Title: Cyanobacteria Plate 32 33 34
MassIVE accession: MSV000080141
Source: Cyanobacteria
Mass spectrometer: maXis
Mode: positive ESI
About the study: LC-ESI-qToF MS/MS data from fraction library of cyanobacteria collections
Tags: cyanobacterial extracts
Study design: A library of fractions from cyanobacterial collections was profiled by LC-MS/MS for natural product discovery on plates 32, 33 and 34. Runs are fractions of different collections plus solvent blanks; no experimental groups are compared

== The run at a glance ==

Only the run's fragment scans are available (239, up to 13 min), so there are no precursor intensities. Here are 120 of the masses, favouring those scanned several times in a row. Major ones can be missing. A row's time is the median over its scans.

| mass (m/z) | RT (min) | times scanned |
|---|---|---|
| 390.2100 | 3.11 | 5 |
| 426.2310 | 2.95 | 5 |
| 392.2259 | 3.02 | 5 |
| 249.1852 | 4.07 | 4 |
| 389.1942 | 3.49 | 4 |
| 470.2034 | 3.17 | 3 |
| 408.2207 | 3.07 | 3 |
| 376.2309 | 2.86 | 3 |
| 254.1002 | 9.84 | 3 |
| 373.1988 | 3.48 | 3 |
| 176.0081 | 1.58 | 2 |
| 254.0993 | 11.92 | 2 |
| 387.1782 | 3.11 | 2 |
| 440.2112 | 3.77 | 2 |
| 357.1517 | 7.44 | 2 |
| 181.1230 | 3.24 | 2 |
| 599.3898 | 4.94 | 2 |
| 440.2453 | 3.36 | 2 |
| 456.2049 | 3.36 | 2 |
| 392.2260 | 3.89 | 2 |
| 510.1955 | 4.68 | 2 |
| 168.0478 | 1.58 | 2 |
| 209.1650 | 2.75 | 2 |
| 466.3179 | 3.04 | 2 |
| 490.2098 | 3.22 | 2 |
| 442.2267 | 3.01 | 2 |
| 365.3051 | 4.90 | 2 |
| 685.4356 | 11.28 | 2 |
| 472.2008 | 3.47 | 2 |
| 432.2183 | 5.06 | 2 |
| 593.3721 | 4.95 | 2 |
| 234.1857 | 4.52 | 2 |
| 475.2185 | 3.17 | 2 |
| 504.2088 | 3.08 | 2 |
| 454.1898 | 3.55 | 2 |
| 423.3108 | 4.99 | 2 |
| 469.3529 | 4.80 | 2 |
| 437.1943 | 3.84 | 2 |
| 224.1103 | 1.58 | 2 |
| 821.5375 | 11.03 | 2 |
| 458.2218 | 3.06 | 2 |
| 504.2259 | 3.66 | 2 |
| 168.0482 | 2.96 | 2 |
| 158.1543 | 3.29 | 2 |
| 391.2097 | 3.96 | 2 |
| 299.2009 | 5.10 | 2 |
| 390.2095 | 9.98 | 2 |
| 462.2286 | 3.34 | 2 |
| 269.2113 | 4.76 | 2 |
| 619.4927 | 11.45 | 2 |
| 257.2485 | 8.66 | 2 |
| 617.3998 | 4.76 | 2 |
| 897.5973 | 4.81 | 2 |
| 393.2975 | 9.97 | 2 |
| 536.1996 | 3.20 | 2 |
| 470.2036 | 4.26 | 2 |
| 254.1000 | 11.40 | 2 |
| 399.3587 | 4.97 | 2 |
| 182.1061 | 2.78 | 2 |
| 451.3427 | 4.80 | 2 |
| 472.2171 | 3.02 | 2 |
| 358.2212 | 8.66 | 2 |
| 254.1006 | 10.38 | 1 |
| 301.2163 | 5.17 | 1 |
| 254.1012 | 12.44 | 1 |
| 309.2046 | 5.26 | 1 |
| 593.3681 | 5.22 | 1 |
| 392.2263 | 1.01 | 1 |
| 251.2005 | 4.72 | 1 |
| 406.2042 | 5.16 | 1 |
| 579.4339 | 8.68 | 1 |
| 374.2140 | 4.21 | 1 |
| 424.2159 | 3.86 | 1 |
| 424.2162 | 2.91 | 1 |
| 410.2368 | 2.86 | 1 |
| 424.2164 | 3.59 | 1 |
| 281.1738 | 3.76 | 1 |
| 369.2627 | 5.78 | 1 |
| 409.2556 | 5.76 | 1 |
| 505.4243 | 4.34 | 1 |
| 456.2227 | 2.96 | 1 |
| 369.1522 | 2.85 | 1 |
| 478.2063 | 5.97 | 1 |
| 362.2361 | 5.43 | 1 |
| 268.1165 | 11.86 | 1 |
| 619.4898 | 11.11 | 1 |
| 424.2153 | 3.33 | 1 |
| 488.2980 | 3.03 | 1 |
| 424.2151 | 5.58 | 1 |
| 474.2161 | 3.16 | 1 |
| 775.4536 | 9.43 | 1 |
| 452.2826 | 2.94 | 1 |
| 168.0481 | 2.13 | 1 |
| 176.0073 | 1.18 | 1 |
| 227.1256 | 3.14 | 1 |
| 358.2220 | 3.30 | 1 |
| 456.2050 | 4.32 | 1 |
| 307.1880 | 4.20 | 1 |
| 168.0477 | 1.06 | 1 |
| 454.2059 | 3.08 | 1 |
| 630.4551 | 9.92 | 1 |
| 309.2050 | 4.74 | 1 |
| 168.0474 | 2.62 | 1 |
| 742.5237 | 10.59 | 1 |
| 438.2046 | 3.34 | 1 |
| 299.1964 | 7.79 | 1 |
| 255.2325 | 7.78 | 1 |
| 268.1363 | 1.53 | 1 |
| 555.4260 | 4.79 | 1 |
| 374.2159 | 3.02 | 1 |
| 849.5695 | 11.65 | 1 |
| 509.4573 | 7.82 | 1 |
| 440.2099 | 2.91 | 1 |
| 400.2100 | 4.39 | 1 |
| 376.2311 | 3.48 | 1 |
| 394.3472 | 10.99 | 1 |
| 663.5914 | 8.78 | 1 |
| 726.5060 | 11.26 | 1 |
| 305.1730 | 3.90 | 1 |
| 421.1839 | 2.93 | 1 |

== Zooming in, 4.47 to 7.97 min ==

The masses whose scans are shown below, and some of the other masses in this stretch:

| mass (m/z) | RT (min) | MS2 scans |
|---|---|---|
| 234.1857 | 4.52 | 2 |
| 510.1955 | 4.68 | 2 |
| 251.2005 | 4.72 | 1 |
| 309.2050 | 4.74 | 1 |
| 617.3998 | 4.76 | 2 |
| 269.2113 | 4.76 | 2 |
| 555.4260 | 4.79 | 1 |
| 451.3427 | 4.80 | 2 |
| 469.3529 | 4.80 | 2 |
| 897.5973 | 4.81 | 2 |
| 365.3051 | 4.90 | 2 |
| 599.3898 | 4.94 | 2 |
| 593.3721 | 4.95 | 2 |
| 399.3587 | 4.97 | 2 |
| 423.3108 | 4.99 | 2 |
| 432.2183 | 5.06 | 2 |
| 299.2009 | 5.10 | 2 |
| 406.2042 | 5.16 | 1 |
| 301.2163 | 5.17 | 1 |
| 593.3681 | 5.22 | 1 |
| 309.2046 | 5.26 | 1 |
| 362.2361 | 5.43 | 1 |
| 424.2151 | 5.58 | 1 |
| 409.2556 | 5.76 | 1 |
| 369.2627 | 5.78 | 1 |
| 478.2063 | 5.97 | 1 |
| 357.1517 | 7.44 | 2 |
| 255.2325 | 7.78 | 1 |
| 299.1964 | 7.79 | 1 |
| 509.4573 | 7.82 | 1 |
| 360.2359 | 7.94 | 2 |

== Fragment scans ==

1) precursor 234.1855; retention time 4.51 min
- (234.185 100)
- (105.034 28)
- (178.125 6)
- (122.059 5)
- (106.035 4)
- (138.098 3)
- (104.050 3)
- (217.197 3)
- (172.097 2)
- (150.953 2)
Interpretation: C15H24NO+; most likely C15H23NO as [M+H]+. No structure assigned. Confidence 0.91. Class: Benzene and substituted derivatives. A better scan would help confirm this.
Possible structures for C15H23NO [M+H]+ (probability):
N,N-dibutylbenzamide, CCCCN(CCCC)C(=O)c1ccccc1 0.20
none of these 0.80
Fragment ions:
234.185 = C15H24NO+ precursor
122.059 = C7H8NO+
105.034 = C7H5O+
104.050 = C7H6N+

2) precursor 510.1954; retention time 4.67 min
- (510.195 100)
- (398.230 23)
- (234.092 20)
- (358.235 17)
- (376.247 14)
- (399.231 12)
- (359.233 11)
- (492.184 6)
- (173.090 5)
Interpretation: Mass differences fit H2O to 492.184. Formula: undetermined. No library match.

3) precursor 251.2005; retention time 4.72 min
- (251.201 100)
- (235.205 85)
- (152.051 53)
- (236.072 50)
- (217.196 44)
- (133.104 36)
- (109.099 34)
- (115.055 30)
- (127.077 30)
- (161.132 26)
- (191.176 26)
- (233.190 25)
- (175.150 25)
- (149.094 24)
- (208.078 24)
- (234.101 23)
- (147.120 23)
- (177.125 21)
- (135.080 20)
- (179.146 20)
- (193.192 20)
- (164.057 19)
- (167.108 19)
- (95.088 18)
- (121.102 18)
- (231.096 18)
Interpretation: Ion formula C16H27O2+; adduct and structure open.

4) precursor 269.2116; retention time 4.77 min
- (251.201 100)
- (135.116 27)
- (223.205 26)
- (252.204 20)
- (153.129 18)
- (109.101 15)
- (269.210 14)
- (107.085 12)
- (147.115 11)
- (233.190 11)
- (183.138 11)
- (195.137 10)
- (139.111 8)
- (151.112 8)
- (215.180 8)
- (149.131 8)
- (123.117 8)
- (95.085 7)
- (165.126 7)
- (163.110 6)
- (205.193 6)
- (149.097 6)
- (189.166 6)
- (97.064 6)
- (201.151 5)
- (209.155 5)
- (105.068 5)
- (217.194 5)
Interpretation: Ion formula C16H29O3+; adduct and structure open. Confidence 0.98.
Fragment ions:
269.210 = C16H29O3+ precursor
251.201 = C16H27O2+ (loss of H2O)
233.190 = C16H25O+ (loss of 2 H2O)
223.205 = C15H27O+ (loss of CH2O2)
215.180 = C16H23+ (loss of 3 H2O)
209.155 = C13H21O2+ (loss of C3H8O)
195.137 = C12H19O2+ (loss of C4H10O)
183.138 = C11H19O2+ (loss of C5H10O)
151.112 = C10H15O+
149.131 = C11H17+
139.111 = C9H15O+
135.116 = C10H15+
123.117 = C9H15+
109.101 = C8H13+
107.085 = C8H11+
97.064 = C6H9O+
95.085 = C7H11+

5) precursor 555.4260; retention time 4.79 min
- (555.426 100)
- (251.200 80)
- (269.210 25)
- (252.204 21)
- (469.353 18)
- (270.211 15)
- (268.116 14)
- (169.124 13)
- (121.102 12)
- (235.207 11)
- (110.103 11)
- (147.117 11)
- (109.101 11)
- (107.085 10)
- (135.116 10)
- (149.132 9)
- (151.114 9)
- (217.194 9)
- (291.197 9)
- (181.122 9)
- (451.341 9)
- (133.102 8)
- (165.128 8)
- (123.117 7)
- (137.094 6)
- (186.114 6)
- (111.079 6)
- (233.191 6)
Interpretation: Small ions: 149.132 C11H17+, 147.117 C11H15+, 135.116 C10H15+, 133.102 C10H13+, 123.117 C9H15+, 121.102 C9H13+, 109.101 C8H13+. Formula: undetermined. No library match.

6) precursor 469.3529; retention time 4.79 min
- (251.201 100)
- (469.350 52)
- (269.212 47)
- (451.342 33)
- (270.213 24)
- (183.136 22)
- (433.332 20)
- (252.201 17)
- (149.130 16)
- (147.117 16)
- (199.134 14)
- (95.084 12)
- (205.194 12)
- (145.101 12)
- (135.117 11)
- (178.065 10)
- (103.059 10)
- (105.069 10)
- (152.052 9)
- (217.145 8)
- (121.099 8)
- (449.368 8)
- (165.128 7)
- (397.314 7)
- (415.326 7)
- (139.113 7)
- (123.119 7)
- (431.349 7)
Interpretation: Tentative composition C27H49O6+. Confidence 0.67.
Fragment ions:
469.350 = C27H49O6+ precursor
451.342 = C27H47O5+ (loss of H2O)
433.332 = C27H45O4+ (loss of 2 H2O)
269.212 = C16H29O3+
251.201 = C16H27O2+
205.194 = C15H25+
199.134 = C11H19O3+
165.128 = C11H17O+
147.117 = C11H15+
145.101 = C11H13+
139.113 = C9H15O+
135.117 = C10H15+

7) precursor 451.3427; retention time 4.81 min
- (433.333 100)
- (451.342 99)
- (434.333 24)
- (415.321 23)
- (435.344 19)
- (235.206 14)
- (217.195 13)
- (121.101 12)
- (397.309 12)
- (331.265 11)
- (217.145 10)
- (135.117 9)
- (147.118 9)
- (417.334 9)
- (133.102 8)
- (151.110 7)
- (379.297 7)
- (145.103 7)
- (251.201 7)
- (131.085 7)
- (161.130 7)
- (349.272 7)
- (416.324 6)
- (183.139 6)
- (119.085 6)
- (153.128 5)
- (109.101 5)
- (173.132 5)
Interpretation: Ion formula C27H47O5+; adduct and structure open. Confidence 0.98.
Fragment ions:
451.342 = C27H47O5+ precursor
433.333 = C27H45O4+ (loss of H2O)
415.321 = C27H43O3+ (loss of 2 H2O)
397.309 = C27H41O2+ (loss of 3 H2O)
379.297 = C27H39O+
349.272 = C22H37O3+
331.265 = C22H35O2+
251.201 = C16H27O2+
235.206 = C16H27O+
217.195 = C16H25+
183.139 = C11H19O2+
173.132 = C13H17+
153.128 = C10H17O+
147.118 = C11H15+
135.117 = C10H15+
133.102 = C10H13+
131.085 = C10H11+
121.101 = C9H13+
119.085 = C9H11+
109.101 = C8H13+

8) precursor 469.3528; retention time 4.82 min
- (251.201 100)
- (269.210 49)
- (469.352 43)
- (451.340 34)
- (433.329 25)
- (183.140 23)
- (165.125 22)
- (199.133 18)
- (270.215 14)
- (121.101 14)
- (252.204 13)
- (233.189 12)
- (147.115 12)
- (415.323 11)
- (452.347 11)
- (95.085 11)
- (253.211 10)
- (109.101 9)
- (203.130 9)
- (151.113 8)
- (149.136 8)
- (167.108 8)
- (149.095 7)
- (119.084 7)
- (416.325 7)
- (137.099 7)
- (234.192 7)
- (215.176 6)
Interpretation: Tentative composition C27H49O6+. Confidence 0.67.
Fragment ions:
469.352 = C27H49O6+ precursor
452.347 = C27H48O5+•
451.340 = C27H47O5+ (loss of H2O)
433.329 = C27H45O4+ (loss of 2 H2O)
415.323 = C27H43O3+ (loss of 3 H2O)
269.210 = C16H29O3+
251.201 = C16H27O2+
233.189 = C16H25O+
199.133 = C11H19O3+
167.108 = C10H15O2+
121.101 = C9H13+
109.101 = C8H13+
95.085 = C7H11+

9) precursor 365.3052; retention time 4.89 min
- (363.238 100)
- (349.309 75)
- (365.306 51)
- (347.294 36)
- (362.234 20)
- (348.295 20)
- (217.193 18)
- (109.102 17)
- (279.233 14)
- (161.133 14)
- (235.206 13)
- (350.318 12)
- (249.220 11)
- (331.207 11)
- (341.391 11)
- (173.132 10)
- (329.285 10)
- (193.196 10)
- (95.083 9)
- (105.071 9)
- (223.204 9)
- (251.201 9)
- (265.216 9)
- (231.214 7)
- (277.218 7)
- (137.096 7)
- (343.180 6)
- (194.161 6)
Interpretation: C23H41O3+; most likely C23H40O3 as [M+H]+. No structure assigned.

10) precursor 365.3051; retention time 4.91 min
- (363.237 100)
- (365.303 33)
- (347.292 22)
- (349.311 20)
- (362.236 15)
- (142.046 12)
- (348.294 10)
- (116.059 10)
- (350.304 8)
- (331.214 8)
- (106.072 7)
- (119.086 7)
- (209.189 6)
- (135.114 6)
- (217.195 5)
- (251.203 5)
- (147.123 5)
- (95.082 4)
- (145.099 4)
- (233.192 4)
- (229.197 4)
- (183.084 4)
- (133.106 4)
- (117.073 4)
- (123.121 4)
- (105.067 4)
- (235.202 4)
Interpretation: Tentative composition C23H41O3+. Some main peaks are unassigned, so the spectrum may be mixed.

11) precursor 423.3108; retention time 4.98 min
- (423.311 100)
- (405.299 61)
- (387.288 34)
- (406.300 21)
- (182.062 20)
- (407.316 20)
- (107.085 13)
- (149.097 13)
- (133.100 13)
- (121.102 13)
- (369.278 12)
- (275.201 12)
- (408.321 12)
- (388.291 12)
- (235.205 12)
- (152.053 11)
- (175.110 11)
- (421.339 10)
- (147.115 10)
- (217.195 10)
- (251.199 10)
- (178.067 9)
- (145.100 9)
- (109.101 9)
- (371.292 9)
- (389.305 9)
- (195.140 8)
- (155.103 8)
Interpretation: Ion formula C25H43O5+; adduct and structure open. Confidence 0.98.
Fragment ions:
423.311 = C25H43O5+ precursor
405.299 = C25H41O4+ (loss of H2O)
387.288 = C25H39O3+ (loss of 2 H2O)
369.278 = C25H37O2+ (loss of 3 H2O)
275.201 = C18H27O2+
251.199 = C16H27O2+
235.205 = C16H27O+
217.195 = C16H25+
175.110 = C12H15O+
149.097 = C10H13O+
145.100 = C11H13+
133.100 = C10H13+
121.102 = C9H13+
109.101 = C8H13+
107.085 = C8H11+

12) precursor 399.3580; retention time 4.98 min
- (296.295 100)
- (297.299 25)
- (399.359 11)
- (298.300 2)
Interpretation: [M+H]+ of C23H46N2O3; probably pendecamaine, CCCCCCCCCCCCCCCC(=O)NCCC[N+](C)(C)CC(=O)[O-] or a near isomer. Confidence 0.80. Class: Carboxylic acids and derivatives.
Fragment ions:
399.359 = C23H47N2O3+ precursor
296.295 = C19H38NO+

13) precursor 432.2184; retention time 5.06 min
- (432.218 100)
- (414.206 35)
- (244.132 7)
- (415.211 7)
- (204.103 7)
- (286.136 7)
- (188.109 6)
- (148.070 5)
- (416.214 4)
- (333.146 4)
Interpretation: Tentative composition C27H30NO4+. Confidence 0.52.
Fragment ions:
432.218 = C27H30NO4+ precursor
414.206 = C27H28NO3+ (loss of H2O)
286.136 = C21H18O+•
244.132 = C15H18NO2+
204.103 = C12H14NO2+

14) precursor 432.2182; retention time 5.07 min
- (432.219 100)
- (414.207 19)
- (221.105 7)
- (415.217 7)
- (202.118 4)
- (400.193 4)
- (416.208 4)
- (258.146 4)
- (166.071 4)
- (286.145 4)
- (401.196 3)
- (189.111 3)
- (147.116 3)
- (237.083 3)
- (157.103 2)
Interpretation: Mass differences fit H2O to 414.207, CH4O to 400.193. Small ions: 147.116 C11H15+. Formula: undetermined. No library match.

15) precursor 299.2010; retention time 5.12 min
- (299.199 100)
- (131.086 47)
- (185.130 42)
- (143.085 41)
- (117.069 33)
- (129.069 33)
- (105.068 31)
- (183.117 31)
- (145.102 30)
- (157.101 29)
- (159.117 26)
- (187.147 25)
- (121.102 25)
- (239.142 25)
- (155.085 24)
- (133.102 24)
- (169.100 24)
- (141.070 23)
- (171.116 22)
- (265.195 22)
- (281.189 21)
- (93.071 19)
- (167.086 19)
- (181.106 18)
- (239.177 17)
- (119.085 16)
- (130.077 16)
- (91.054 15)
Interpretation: Ion formula C20H27O2+; adduct and structure open. Confidence 1.00.
Fragment ions:
299.199 = C20H27O2+ precursor
281.189 = C20H25O+ (loss of H2O)
239.142 = C17H19O+ (loss of C3H8O)
187.147 = C14H19+
183.117 = C14H15+
171.116 = C13H15+
167.086 = C13H11+
159.117 = C12H15+
157.101 = C12H13+
155.085 = C12H11+
143.085 = C11H11+
141.070 = C11H9+
133.102 = C10H13+
131.086 = C10H11+
130.077 = C10H10+•
129.069 = C10H9+
121.102 = C9H13+
119.085 = C9H11+
117.069 = C9H9+
93.071 = C7H9+
91.054 = C7H7+

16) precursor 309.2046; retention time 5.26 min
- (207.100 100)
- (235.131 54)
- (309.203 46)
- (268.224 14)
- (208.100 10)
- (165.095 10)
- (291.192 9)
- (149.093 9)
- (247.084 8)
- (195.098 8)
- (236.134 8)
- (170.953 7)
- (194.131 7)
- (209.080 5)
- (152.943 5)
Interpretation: C16H30NaO4+; most likely C16H30O4 as [M+Na]+. No structure assigned. A better scan would help confirm this. Confidence 0.77.
Fragment ions:
309.203 = C16H30NaO4+ precursor
291.192 = C16H28NaO3+ (loss of H2O)
235.131 = C12H20NaO3+ (loss of C4H10O)
207.100 = C10H16NaO3+
195.098 = C9H16NaO3+
149.093 = C8H14NaO+

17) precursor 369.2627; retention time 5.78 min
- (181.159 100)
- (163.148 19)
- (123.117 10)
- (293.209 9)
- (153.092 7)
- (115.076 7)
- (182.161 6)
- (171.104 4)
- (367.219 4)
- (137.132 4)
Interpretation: Tentative composition C21H37O5+. Confidence 0.60.
Possible structures for C21H38O6 [M+H-H2O]+ (probability):
CCC(=O)C(C)C(O)C(C)C(=O)OC1C(C)C(C(C)C)OC(O)(CC)C1C 0.22
none of these 0.78
Fragment ions:
181.159 = C12H21O+
163.148 = C12H19+
153.092 = C9H13O2+
123.117 = C9H15+
115.076 = C6H11O2+

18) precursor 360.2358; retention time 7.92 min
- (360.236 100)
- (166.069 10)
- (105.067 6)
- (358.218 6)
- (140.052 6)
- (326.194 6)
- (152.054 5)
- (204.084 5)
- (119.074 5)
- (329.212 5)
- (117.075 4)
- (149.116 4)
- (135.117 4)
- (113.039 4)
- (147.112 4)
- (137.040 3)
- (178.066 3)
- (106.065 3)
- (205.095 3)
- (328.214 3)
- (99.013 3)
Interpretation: C22H34NOS+; most likely C22H33NOS as [M+H]+. No structure assigned. Confidence 0.83.
Possible structures for C22H33NOS [M+H]+ (probability):
Curacin D, C=CCC(CCC=CC=CCCC=CC1CSC(C2CC2C)=N1)OC 0.46
C=CCC(CCC(C)=CC=CCCC=CC1CSC(C2CC2)=N1)OC 0.17
C=CCC(O)CCC(C)=CC=CCCC=CC1CSC(C2CC2C)=N1 0.09
none of these 0.28
Fragment ions:
360.236 = C22H34NOS+ precursor
326.194 = C21H28NS+
204.084 = C12H14NS+
140.052 = C7H10NS+
135.117 = C10H15+
119.074 = C8H9N+•
113.039 = C9H5+
106.065 = C7H8N+

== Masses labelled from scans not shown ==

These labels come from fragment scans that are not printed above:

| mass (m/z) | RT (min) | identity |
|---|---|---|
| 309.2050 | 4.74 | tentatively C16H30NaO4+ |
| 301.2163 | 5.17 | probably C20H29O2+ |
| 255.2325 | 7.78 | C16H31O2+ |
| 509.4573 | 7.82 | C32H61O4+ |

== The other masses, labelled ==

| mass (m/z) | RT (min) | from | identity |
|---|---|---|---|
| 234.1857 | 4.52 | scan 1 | probably C15H23NO [M+H]+ |
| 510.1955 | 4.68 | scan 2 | not assigned |
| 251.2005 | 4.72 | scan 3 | probably C16H27O2+ |
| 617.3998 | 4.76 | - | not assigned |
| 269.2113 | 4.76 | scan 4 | C16H29O3+ |
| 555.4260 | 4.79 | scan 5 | not assigned |
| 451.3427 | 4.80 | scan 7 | C27H47O5+ |
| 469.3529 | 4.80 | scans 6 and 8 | tentatively C27H49O6+ |
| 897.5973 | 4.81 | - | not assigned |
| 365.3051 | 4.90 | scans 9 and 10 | probably C23H40O3 [M+H]+ |
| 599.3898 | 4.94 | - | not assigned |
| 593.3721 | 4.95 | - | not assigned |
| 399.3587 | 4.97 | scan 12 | likely pendecamaine or an isomer, C23H46N2O3 [M+H]+, usually a lab contaminant |
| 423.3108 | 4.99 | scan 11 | C25H43O5+ |
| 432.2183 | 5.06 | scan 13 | tentatively C27H30NO4+ |
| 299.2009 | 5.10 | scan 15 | C20H27O2+ |
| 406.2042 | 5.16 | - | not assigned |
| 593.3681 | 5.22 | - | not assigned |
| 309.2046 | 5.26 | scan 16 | probably C16H30O4 [M+Na]+ |
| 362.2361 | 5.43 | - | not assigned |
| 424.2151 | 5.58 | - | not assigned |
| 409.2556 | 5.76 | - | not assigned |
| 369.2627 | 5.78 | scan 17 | tentatively C21H37O5+ |
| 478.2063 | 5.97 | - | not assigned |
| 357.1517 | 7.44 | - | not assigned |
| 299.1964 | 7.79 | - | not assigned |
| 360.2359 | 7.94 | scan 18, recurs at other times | probably C22H33NOS [M+H]+ (perhaps background, or a peak's tail) |